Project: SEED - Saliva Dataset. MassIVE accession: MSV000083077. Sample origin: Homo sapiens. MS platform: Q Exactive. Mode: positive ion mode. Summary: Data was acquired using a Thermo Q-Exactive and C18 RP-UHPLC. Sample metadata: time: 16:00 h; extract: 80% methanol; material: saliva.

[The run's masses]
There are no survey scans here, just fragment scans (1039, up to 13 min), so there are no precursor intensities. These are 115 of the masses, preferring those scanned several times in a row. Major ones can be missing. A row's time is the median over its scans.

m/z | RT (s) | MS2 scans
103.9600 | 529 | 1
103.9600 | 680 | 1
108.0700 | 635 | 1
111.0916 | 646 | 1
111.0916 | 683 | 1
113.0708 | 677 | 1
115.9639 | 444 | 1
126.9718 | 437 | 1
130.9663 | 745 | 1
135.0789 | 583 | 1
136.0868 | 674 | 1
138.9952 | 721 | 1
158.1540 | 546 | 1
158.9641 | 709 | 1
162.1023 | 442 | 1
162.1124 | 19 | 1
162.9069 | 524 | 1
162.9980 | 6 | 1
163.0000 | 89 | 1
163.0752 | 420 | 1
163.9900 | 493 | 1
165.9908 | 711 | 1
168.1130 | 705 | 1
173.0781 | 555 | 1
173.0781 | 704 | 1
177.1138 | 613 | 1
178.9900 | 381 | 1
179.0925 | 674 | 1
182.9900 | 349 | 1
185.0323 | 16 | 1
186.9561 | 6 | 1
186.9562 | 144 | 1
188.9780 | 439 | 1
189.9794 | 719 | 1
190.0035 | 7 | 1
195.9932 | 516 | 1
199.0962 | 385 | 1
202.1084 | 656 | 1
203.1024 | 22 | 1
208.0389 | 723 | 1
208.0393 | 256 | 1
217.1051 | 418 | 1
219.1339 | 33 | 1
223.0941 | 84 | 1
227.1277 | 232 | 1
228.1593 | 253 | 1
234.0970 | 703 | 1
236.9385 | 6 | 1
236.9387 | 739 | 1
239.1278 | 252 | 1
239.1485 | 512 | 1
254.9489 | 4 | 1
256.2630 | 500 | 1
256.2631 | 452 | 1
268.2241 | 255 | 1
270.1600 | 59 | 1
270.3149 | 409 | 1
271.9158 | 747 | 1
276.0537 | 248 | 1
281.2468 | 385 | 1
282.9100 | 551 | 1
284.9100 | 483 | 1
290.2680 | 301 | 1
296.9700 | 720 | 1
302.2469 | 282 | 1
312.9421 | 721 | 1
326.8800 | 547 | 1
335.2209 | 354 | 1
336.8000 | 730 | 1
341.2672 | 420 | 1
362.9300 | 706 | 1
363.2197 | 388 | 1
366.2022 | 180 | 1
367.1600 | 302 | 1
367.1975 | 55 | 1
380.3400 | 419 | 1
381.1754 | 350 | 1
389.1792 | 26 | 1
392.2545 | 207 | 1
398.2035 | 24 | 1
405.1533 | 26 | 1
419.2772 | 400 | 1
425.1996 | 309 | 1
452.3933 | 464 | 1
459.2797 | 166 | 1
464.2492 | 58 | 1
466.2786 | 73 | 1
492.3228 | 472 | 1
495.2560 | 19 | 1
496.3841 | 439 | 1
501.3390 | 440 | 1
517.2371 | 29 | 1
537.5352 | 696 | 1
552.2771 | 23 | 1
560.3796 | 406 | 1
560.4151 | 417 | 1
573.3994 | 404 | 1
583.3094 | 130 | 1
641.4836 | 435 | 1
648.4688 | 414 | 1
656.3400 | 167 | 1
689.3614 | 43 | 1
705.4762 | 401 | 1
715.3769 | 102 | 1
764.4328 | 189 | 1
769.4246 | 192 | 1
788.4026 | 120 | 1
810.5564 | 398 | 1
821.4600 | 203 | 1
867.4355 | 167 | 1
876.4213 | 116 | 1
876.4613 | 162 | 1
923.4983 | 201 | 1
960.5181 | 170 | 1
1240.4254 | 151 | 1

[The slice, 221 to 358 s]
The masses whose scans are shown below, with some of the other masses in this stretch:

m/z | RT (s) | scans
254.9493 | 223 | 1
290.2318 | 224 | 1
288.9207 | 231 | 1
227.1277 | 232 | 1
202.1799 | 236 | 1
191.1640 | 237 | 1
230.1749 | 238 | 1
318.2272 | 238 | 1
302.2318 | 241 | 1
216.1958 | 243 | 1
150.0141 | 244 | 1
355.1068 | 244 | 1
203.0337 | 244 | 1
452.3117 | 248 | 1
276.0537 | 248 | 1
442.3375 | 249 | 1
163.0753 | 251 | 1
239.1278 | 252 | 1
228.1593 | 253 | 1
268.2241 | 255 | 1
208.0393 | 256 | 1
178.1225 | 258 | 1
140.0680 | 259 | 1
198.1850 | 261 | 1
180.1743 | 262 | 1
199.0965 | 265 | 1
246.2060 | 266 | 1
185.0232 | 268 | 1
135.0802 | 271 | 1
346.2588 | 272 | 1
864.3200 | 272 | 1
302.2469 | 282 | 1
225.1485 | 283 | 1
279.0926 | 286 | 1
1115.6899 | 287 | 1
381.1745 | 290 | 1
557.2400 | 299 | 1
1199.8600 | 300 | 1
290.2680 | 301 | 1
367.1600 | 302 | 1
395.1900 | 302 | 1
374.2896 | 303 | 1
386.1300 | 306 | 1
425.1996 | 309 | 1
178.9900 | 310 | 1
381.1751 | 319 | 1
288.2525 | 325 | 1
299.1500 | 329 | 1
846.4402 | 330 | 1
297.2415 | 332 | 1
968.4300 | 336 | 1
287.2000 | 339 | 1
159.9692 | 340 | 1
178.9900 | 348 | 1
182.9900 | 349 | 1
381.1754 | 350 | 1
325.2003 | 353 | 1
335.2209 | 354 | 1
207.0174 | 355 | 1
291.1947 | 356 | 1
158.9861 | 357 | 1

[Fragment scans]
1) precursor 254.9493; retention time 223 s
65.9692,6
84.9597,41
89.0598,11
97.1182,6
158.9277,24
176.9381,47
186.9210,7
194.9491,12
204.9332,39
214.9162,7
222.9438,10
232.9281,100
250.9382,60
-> Likely inorganic or metal-containing ion.

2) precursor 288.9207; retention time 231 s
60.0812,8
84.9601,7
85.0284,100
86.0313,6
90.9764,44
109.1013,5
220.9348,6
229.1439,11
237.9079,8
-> Likely inorganic or metal-containing ion. This scan alone may not settle the call.

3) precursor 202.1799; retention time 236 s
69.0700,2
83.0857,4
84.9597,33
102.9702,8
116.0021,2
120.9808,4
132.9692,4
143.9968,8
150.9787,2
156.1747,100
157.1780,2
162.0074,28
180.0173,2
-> Likely formula C11H23NO2 ([M+H]+, ion C11H24NO2+).
Annotated peaks: 83.0857 C6H11+ | 156.1747 C10H22N+ loss of CH2O2
Ranked candidates for C11H23NO2 [M+H]+: 2-aminoundecanoic acid, CCCCCCCCCC(N)C(=O)O: 45% | CC(C)CCCCCCC(N)C(=O)O (in silico): 7% | none of these: 48%

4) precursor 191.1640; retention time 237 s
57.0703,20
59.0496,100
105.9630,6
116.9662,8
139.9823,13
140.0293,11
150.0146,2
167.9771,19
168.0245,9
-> Likely formula C10H22O3 ([M+H]+, ion C10H23O3+).
Annotated peaks: 57.0703 C4H9+ | 59.0496 C3H7O+
Ranked candidates for C10H22O3 [M+H]+: 1-(1-butoxypropan-2-yloxy)propan-2-ol, CCCCOCC(C)OCC(C)O: 21% | 3-(3-butoxypropoxy)propan-1-ol, CCCCOCCCOCCCO (in silico): 5% | 2-(2-butoxypropoxy)propan-1-ol, CCCCOC(C)COC(C)CO: 4% | none of these: 70%

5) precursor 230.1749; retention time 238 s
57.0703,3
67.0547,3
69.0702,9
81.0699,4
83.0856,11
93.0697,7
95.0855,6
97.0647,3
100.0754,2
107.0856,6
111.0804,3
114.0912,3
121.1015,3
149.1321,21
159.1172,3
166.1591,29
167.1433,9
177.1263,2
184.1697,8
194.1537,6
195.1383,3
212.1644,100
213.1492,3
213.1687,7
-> Likely formula C12H23NO3 ([M+H]+, ion C12H24NO3+). Class: Fatty Acyls.
Annotated peaks: 69.0702 C5H9+ | 83.0856 C6H11+ | 93.0697 C7H9+ | 95.0855 C7H11+ | 107.0856 C8H11+ | 149.1321 C11H17+ | 166.1591 C11H20N+ loss of CH2O2 + H2O | 167.1433 C11H19O+ loss of CH5NO2 | 184.1697 C11H22NO+ loss of CH2O2 | 194.1537 C12H20NO+ loss of 2 H2O | 212.1644 C12H22NO2+ loss of H2O
Ranked candidates for C12H23NO3 [M+H]+: 12-amino-12-oxododecanoic acid, NC(=O)CCCCCCCCCCC(=O)O (in silico): 21% | none of these: 79%

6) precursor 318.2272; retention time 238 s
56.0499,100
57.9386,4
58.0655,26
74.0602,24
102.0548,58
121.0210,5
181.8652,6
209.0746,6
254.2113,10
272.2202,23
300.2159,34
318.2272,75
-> Likely formula C16H31NO5 ([M+H]+, ion C16H32NO5+).
Annotated peaks: 56.0499 C3H6N+ | 58.0655 C3H8N+ | 74.0602 C3H8NO+ | 102.0548 C4H8NO2+ | 254.2113 C15H28NO2+ loss of CH2O2 + H2O | 300.2159 C16H30NO4+ loss of H2O | 318.2272 precursor

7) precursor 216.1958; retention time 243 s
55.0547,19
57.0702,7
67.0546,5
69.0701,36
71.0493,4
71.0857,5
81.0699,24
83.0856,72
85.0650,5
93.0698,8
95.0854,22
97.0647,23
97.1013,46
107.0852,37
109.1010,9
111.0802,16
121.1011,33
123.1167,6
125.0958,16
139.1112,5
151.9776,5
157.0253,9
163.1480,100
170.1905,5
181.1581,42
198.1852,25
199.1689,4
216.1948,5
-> Composition C12H26NO2+; not identified further. Class: Fatty Acyls.
Annotated peaks: 55.0547 C4H7+ | 57.0702 C4H9+ | 67.0546 C5H7+ | 69.0701 C5H9+ | 71.0493 C4H7O+ | 71.0857 C5H11+ | 81.0699 C6H9+ | 83.0856 C6H11+ | 85.0650 C5H9O+ | 93.0698 C7H9+ | 95.0854 C7H11+ | 97.0647 C6H9O+ | 97.1013 C7H13+ | 107.0852 C8H11+ | 109.1010 C8H13+ | 111.0802 C7H11O+ | 121.1011 C9H13+ | 123.1167 C9H15+ | 139.1112 C9H15O+ | 163.1480 C12H19+ loss of 2 H2O + NH3 | 170.1905 C11H24N+ loss of CH2O2 | 181.1581 C12H21O+ loss of H2O + NH3 | 198.1852 C12H24NO+ loss of H2O | 199.1689 C12H23O2+ loss of NH3 | 216.1948 precursor

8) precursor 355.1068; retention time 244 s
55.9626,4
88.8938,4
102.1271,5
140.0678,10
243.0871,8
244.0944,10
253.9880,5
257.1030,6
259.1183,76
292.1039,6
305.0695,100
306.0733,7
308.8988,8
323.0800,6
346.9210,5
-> Likely formula C14H18N4O5S ([M+H]+, ion C14H19N4O5S+).
Annotated peaks: 243.0871 C12H11N4O2+ | 257.1030 C13H13N4O2+ | 259.1183 C13H15N4O2+ loss of CH4O3S | 305.0695 C13H13N4O3S+ | 323.0800 C13H15N4O4S+ loss of CH4O

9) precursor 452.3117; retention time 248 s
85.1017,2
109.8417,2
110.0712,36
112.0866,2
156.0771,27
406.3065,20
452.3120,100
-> Likely formula C24H41N3O5 ([M+H]+, ion C24H42N3O5+). Class: Carboxylic acids and derivatives.
Annotated peaks: 85.1017 C6H13+ | 110.0712 C5H8N3+ | 112.0866 C5H10N3+ | 156.0771 C6H10N3O2+ | 406.3065 C23H40N3O3+ loss of CH2O2 | 452.3120 precursor
Ranked candidates for C24H41N3O5 [M+H]+: O=C(O)CCCCCCCCCCCCCCCCC(=O)NC(Cc1cnc[nH]1)C(=O)O (in silico): 12% | O=C(CCCCCCCC1OC1CCCCCCCCO)NC(Cc1cnc[nH]1)C(=O)O (in silico): 4% | none of these: 84%

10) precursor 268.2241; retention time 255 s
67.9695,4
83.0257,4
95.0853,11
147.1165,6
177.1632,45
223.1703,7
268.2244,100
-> Composition C14H31NNaO2+; not identified further. This ion alone may not settle the call.
Annotated peaks: 95.0853 C7H11+ | 177.1632 C13H21+ | 268.2244 precursor

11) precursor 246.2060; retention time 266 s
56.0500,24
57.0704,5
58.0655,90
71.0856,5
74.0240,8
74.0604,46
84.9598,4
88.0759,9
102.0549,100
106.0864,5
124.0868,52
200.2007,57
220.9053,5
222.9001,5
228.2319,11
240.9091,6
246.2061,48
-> Likely formula C13H27NO3 ([M+H]+, ion C13H28NO3+).
Annotated peaks: 56.0500 C3H6N+ | 57.0704 C4H9+ | 58.0655 C3H8N+ | 71.0856 C5H11+ | 74.0240 C2H4NO2+ | 74.0604 C3H8NO+ | 88.0759 C4H10NO+ | 102.0549 C4H8NO2+ | 106.0864 C4H12NO2+ | 200.2007 C12H26NO+ loss of CH2O2 | 246.2061 precursor

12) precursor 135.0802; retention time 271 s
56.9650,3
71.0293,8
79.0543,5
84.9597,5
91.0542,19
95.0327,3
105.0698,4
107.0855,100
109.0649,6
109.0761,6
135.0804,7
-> Likely formula C9H10O ([M+H]+, ion C9H11O+). Class: Benzene and substituted derivatives.
Annotated peaks: 79.0543 C6H7+ loss of C3H4O | 91.0542 C7H7+ loss of C2H4O | 107.0855 C8H11+ loss of CO | 109.0649 C7H9O+ loss of C2H2 | 135.0804 precursor
Ranked candidates for C9H10O [M+H]+: 3,4-Dimethylbenzaldehyde, Cc1ccc(C=O)cc1C: 15% | 2,4-Dimethylbenzaldehyde, Cc1ccc(C=O)c(C)c1: 7% | 3,5-Dimethylbenzaldehyde, Cc1cc(C)cc(C=O)c1: 4% | none of these: 74%

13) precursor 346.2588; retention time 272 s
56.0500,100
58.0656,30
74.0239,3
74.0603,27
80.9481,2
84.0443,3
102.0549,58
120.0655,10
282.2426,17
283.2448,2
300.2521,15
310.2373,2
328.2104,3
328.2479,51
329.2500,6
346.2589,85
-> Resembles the [M+H]+ spectrum of 3-hydroxytetradecanoyl L-2-aminoadipic acid (CCCCCCCCCCCC(O)CC(=O)NC(CCCC(=O)O)C(=O)O, m/z 388.2694); the precursor differs by -C2H2O. Likely C18H35NO5, observed as [M+H]+. The scaffold is a hypothesis.
Annotated peaks: 56.0500 C3H6N+ | 74.0603 C3H8NO+ | 102.0549 C4H8NO2+ | 120.0655 C4H10NO3+ | 282.2426 C17H32NO2+ loss of CH2O2 + H2O | 310.2373 C18H32NO3+ loss of 2 H2O | 328.2479 C18H34NO4+ loss of H2O | 346.2589 precursor

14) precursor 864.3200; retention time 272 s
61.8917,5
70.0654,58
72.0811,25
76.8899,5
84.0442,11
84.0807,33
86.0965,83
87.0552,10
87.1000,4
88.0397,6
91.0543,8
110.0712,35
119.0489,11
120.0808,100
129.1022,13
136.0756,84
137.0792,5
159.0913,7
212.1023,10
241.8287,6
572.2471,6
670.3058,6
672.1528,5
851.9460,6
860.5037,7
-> By mass alone: 159.0913 C10H11N2+, 136.0756 C8H10NO+, 129.1022 C6H13N2O+, 120.0808 C8H10N+, 110.0712 C5H8N3+, 91.0543 C7H7+, 88.0397 C3H6NO2+, 87.0552 C3H7N2O+, 86.0965 C5H12N+, 84.0807 C5H10N+, 84.0442 C4H6NO+, 72.0811 C4H10N+, 70.0654 C4H8N+. Commonly read as 136.0756 (tyrosine immonium), 120.0808 (phenylalanine immonium), 110.0712 (histidine immonium), though other structures fit.

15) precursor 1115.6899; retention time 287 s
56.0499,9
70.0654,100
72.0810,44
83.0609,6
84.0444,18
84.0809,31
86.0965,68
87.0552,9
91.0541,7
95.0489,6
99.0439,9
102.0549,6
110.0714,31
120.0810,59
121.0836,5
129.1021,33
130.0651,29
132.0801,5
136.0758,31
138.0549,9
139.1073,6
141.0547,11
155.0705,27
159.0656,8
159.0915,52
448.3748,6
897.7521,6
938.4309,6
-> By mass alone: 159.0915 C10H11N2+, 155.0705 C8H11O3+, 141.0547 C7H9O3+, 138.0549 C7H8NO2+, 136.0758 C8H10NO+, 130.0651 C9H8N+, 129.1021 C6H13N2O+, 120.0810 C8H10N+, 110.0714 C5H8N3+, 102.0549 C4H8NO2+, 99.0439 C5H7O2+, 95.0489 C6H7O+, 91.0541 C7H7+, 87.0552 C3H7N2O+, 86.0965 C5H12N+, 84.0809 C5H10N+, 84.0444 C4H6NO+, 83.0609 C4H7N2+, 72.0810 C4H10N+, 70.0654 C4H8N+, 56.0499 C3H6N+. Commonly read as 159.0915 (tryptophan immonium), 136.0758 (tyrosine immonium), 130.0651 (indole methylene), though other structures fit.

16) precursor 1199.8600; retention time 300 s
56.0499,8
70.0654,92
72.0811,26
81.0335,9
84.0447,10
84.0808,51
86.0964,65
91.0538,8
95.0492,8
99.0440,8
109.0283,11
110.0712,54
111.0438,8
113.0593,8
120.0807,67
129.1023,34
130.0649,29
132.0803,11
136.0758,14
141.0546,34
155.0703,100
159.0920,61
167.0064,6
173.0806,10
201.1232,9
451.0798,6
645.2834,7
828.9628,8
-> By mass alone: 159.0920 C10H11N2+, 155.0703 C8H11O3+, 141.0546 C7H9O3+, 136.0758 C8H10NO+, 132.0803 C9H10N+, 130.0649 C9H8N+, 129.1023 C6H13N2O+, 120.0807 C8H10N+, 113.0593 C6H9O2+, 111.0438 C6H7O2+, 110.0712 C5H8N3+, 109.0283 C6H5O2+, 99.0440 C5H7O2+, 95.0492 C6H7O+, 91.0538 C7H7+, 86.0964 C5H12N+, 84.0808 C5H10N+, 84.0447 C4H6NO+, 81.0335 C5H5O+, 72.0811 C4H10N+, 70.0654 C4H8N+, 56.0499 C3H6N+. Commonly read as 159.0920 (tryptophan immonium), 130.0649 (indole methylene), 120.0807 (phenylalanine immonium), though other structures fit.

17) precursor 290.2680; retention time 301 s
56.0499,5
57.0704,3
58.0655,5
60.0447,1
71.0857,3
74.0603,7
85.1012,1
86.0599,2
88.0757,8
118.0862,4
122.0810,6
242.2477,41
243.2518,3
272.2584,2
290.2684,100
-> Likely formula C16H35NO3 ([M+H]+, ion C16H36NO3+).
Annotated peaks: 56.0499 C3H6N+ | 57.0704 C4H9+ | 58.0655 C3H8N+ | 71.0857 C5H11+ | 74.0603 C3H8NO+ | 86.0599 C4H8NO+ | 88.0757 C4H10NO+ | 118.0862 C5H12NO2+ | 122.0810 C4H12NO3+ | 242.2477 C15H32NO+ loss of CH4O2 | 272.2584 C16H34NO2+ loss of H2O | 290.2684 precursor
Ranked candidates for C16H35NO3 [M+H]+: N,N-bis(2-hydroxyethyl)dodecan-1-amine oxide, CCCCCCCCCCCC[N+]([O-])(CCO)CCO: 49% | none of these: 51%

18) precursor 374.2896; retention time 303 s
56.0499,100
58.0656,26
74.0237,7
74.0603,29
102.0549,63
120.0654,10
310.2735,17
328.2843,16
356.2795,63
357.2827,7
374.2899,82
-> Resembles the [M+H]+ spectrum of 3-hydroxyhexadecanoyl L-2-aminoadipic acid (CCCCCCCCCCCCCC(O)CC(=O)NC(CCCC(=O)O)C(=O)O, m/z 416.3007); the precursor differs by -C2H2O. That gives C20H39NO5 ([M+H]+). The formula is firmer than the structure.
Annotated peaks: 56.0499 C3H6N+ | 74.0603 C3H8NO+ | 102.0549 C4H8NO2+ | 120.0654 C4H10NO3+ | 310.2735 C19H36NO2+ loss of CH2O2 + H2O | 328.2843 C19H38NO3+ loss of CH2O2 | 356.2795 C20H38NO4+ loss of H2O | 374.2899 precursor

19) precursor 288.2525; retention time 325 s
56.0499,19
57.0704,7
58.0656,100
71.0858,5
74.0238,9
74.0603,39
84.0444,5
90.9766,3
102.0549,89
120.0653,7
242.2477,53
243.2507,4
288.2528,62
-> Likely formula C16H33NO3 ([M+H]+, ion C16H34NO3+). Class: Carboxylic acids and derivatives.
Annotated peaks: 56.0499 C3H6N+ | 57.0704 C4H9+ | 58.0656 C3H8N+ | 71.0858 C5H11+ | 74.0238 C2H4NO2+ | 74.0603 C3H8NO+ | 84.0444 C4H6NO+ | 102.0549 C4H8NO2+ | 120.0653 C4H10NO3+ | 242.2477 C15H32NO+ loss of CH2O2 | 288.2528 precursor

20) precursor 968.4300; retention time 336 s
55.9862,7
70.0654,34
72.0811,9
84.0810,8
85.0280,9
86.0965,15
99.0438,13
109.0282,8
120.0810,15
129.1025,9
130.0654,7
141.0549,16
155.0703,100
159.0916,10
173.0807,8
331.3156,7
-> By mass alone: 173.0807 C8H13O4+, 159.0916 C10H11N2+, 155.0703 C8H11O3+, 141.0549 C7H9O3+, 130.0654 C9H8N+, 129.1025 C6H13N2O+, 120.0810 C8H10N+, 109.0282 C6H5O2+, 99.0438 C5H7O2+, 86.0965 C5H12N+, 85.0280 C4H5O2+, 84.0810 C5H10N+, 72.0811 C4H10N+, 70.0654 C4H8N+. Commonly read as 70.0654 (proline immonium), though other structures fit.

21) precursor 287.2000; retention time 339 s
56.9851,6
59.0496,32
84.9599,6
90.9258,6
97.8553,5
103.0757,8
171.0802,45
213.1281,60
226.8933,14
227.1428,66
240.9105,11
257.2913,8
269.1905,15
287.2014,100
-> Composition C19H27O2+; not identified further. Class: Prenol lipids.
Annotated peaks: 59.0496 C3H7O+ | 103.0757 C5H11O2+ | 171.0802 C12H11O+ | 213.1281 C15H17O+ loss of C4H10O | 227.1428 C16H19O+ loss of C3H8O | 269.1905 C19H25O+ loss of H2O | 287.2014 precursor

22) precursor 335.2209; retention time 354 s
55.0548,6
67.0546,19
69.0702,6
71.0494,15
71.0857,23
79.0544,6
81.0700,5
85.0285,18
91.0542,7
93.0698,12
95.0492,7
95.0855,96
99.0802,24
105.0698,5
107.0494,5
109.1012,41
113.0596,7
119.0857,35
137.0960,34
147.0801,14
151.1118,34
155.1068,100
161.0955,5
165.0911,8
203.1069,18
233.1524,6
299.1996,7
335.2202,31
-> Composition C20H31O4+; not identified further.
Annotated peaks: 55.0548 C4H7+ | 67.0546 C5H7+ | 69.0702 C5H9+ | 71.0494 C4H7O+ | 71.0857 C5H11+ | 79.0544 C6H7+ | 81.0700 C6H9+ | 85.0285 C4H5O2+ | 91.0542 C7H7+ | 93.0698 C7H9+ | 95.0492 C6H7O+ | 95.0855 C7H11+ | 99.0802 C6H11O+ | 105.0698 C8H9+ | 107.0494 C7H7O+ | 109.1012 C8H13+ | 113.0596 C6H9O2+ | 119.0857 C9H11+ | 137.0960 C9H13O+ | 147.0801 C10H11O+ | 151.1118 C10H15O+ | 155.1068 C9H15O2+ | 161.0955 C11H13O+ | 165.0911 C10H13O2+ | 203.1069 C13H15O2+ | 299.1996 C20H27O2+ loss of 2 H2O | 335.2202 precursor

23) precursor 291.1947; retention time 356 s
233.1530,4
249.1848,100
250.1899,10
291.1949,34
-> Composition C18H27O3+; not identified further.
Annotated peaks: 233.1530 C15H21O2+ loss of C3H6O | 249.1848 C16H25O2+ loss of C2H2O | 291.1949 precursor

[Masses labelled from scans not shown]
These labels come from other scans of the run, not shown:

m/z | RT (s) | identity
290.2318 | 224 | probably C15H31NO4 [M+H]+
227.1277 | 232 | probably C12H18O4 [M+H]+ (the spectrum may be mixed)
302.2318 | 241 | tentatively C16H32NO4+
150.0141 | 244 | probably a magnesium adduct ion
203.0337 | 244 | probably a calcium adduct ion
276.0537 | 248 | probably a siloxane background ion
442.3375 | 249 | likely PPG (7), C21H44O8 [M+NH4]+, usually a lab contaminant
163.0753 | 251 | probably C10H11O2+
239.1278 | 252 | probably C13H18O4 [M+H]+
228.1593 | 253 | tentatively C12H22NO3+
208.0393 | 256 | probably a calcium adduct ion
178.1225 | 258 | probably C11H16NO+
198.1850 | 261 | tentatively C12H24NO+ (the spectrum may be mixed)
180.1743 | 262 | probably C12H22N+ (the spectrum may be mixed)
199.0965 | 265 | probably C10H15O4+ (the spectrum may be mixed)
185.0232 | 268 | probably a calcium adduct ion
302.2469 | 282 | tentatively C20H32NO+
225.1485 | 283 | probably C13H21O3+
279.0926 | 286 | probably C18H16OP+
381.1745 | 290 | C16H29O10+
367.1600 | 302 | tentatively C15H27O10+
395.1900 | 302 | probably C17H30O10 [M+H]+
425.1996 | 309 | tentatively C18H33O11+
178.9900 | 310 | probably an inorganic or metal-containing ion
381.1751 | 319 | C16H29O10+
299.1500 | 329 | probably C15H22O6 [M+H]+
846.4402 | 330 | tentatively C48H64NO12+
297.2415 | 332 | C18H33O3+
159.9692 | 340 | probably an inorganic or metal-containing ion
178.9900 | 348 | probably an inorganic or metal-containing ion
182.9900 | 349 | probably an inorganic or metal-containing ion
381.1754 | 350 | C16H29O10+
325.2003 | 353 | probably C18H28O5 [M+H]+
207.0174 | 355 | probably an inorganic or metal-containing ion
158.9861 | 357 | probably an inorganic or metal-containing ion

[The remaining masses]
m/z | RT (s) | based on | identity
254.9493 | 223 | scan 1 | probably an inorganic or metal-containing ion
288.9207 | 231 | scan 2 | probably an inorganic or metal-containing ion
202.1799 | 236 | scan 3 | probably C11H23NO2 [M+H]+
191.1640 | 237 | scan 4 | probably C10H22O3 [M+H]+
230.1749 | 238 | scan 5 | probably C12H23NO3 [M+H]+
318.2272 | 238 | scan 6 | probably C16H31NO5 [M+H]+
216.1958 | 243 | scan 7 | C12H26NO2+
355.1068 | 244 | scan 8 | probably C14H18N4O5S [M+H]+
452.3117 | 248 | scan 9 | probably C24H41N3O5 [M+H]+
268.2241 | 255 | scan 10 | probably C14H31NNaO2+
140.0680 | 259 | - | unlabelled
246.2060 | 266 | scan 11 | probably C13H27NO3 [M+H]+
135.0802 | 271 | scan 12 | probably C9H10O [M+H]+
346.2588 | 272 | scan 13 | probably C18H35NO5 [M+H]+
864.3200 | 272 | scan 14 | unlabelled
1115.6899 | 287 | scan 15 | unlabelled
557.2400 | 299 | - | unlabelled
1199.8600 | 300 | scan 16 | unlabelled
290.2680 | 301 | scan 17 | probably C16H35NO3 [M+H]+
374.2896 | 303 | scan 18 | probably C20H39NO5 [M+H]+
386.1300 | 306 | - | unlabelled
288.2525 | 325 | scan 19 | probably C16H33NO3 [M+H]+
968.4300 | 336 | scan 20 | unlabelled
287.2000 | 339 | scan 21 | C19H27O2+
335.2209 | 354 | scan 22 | C20H31O4+
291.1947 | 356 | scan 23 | C18H27O3+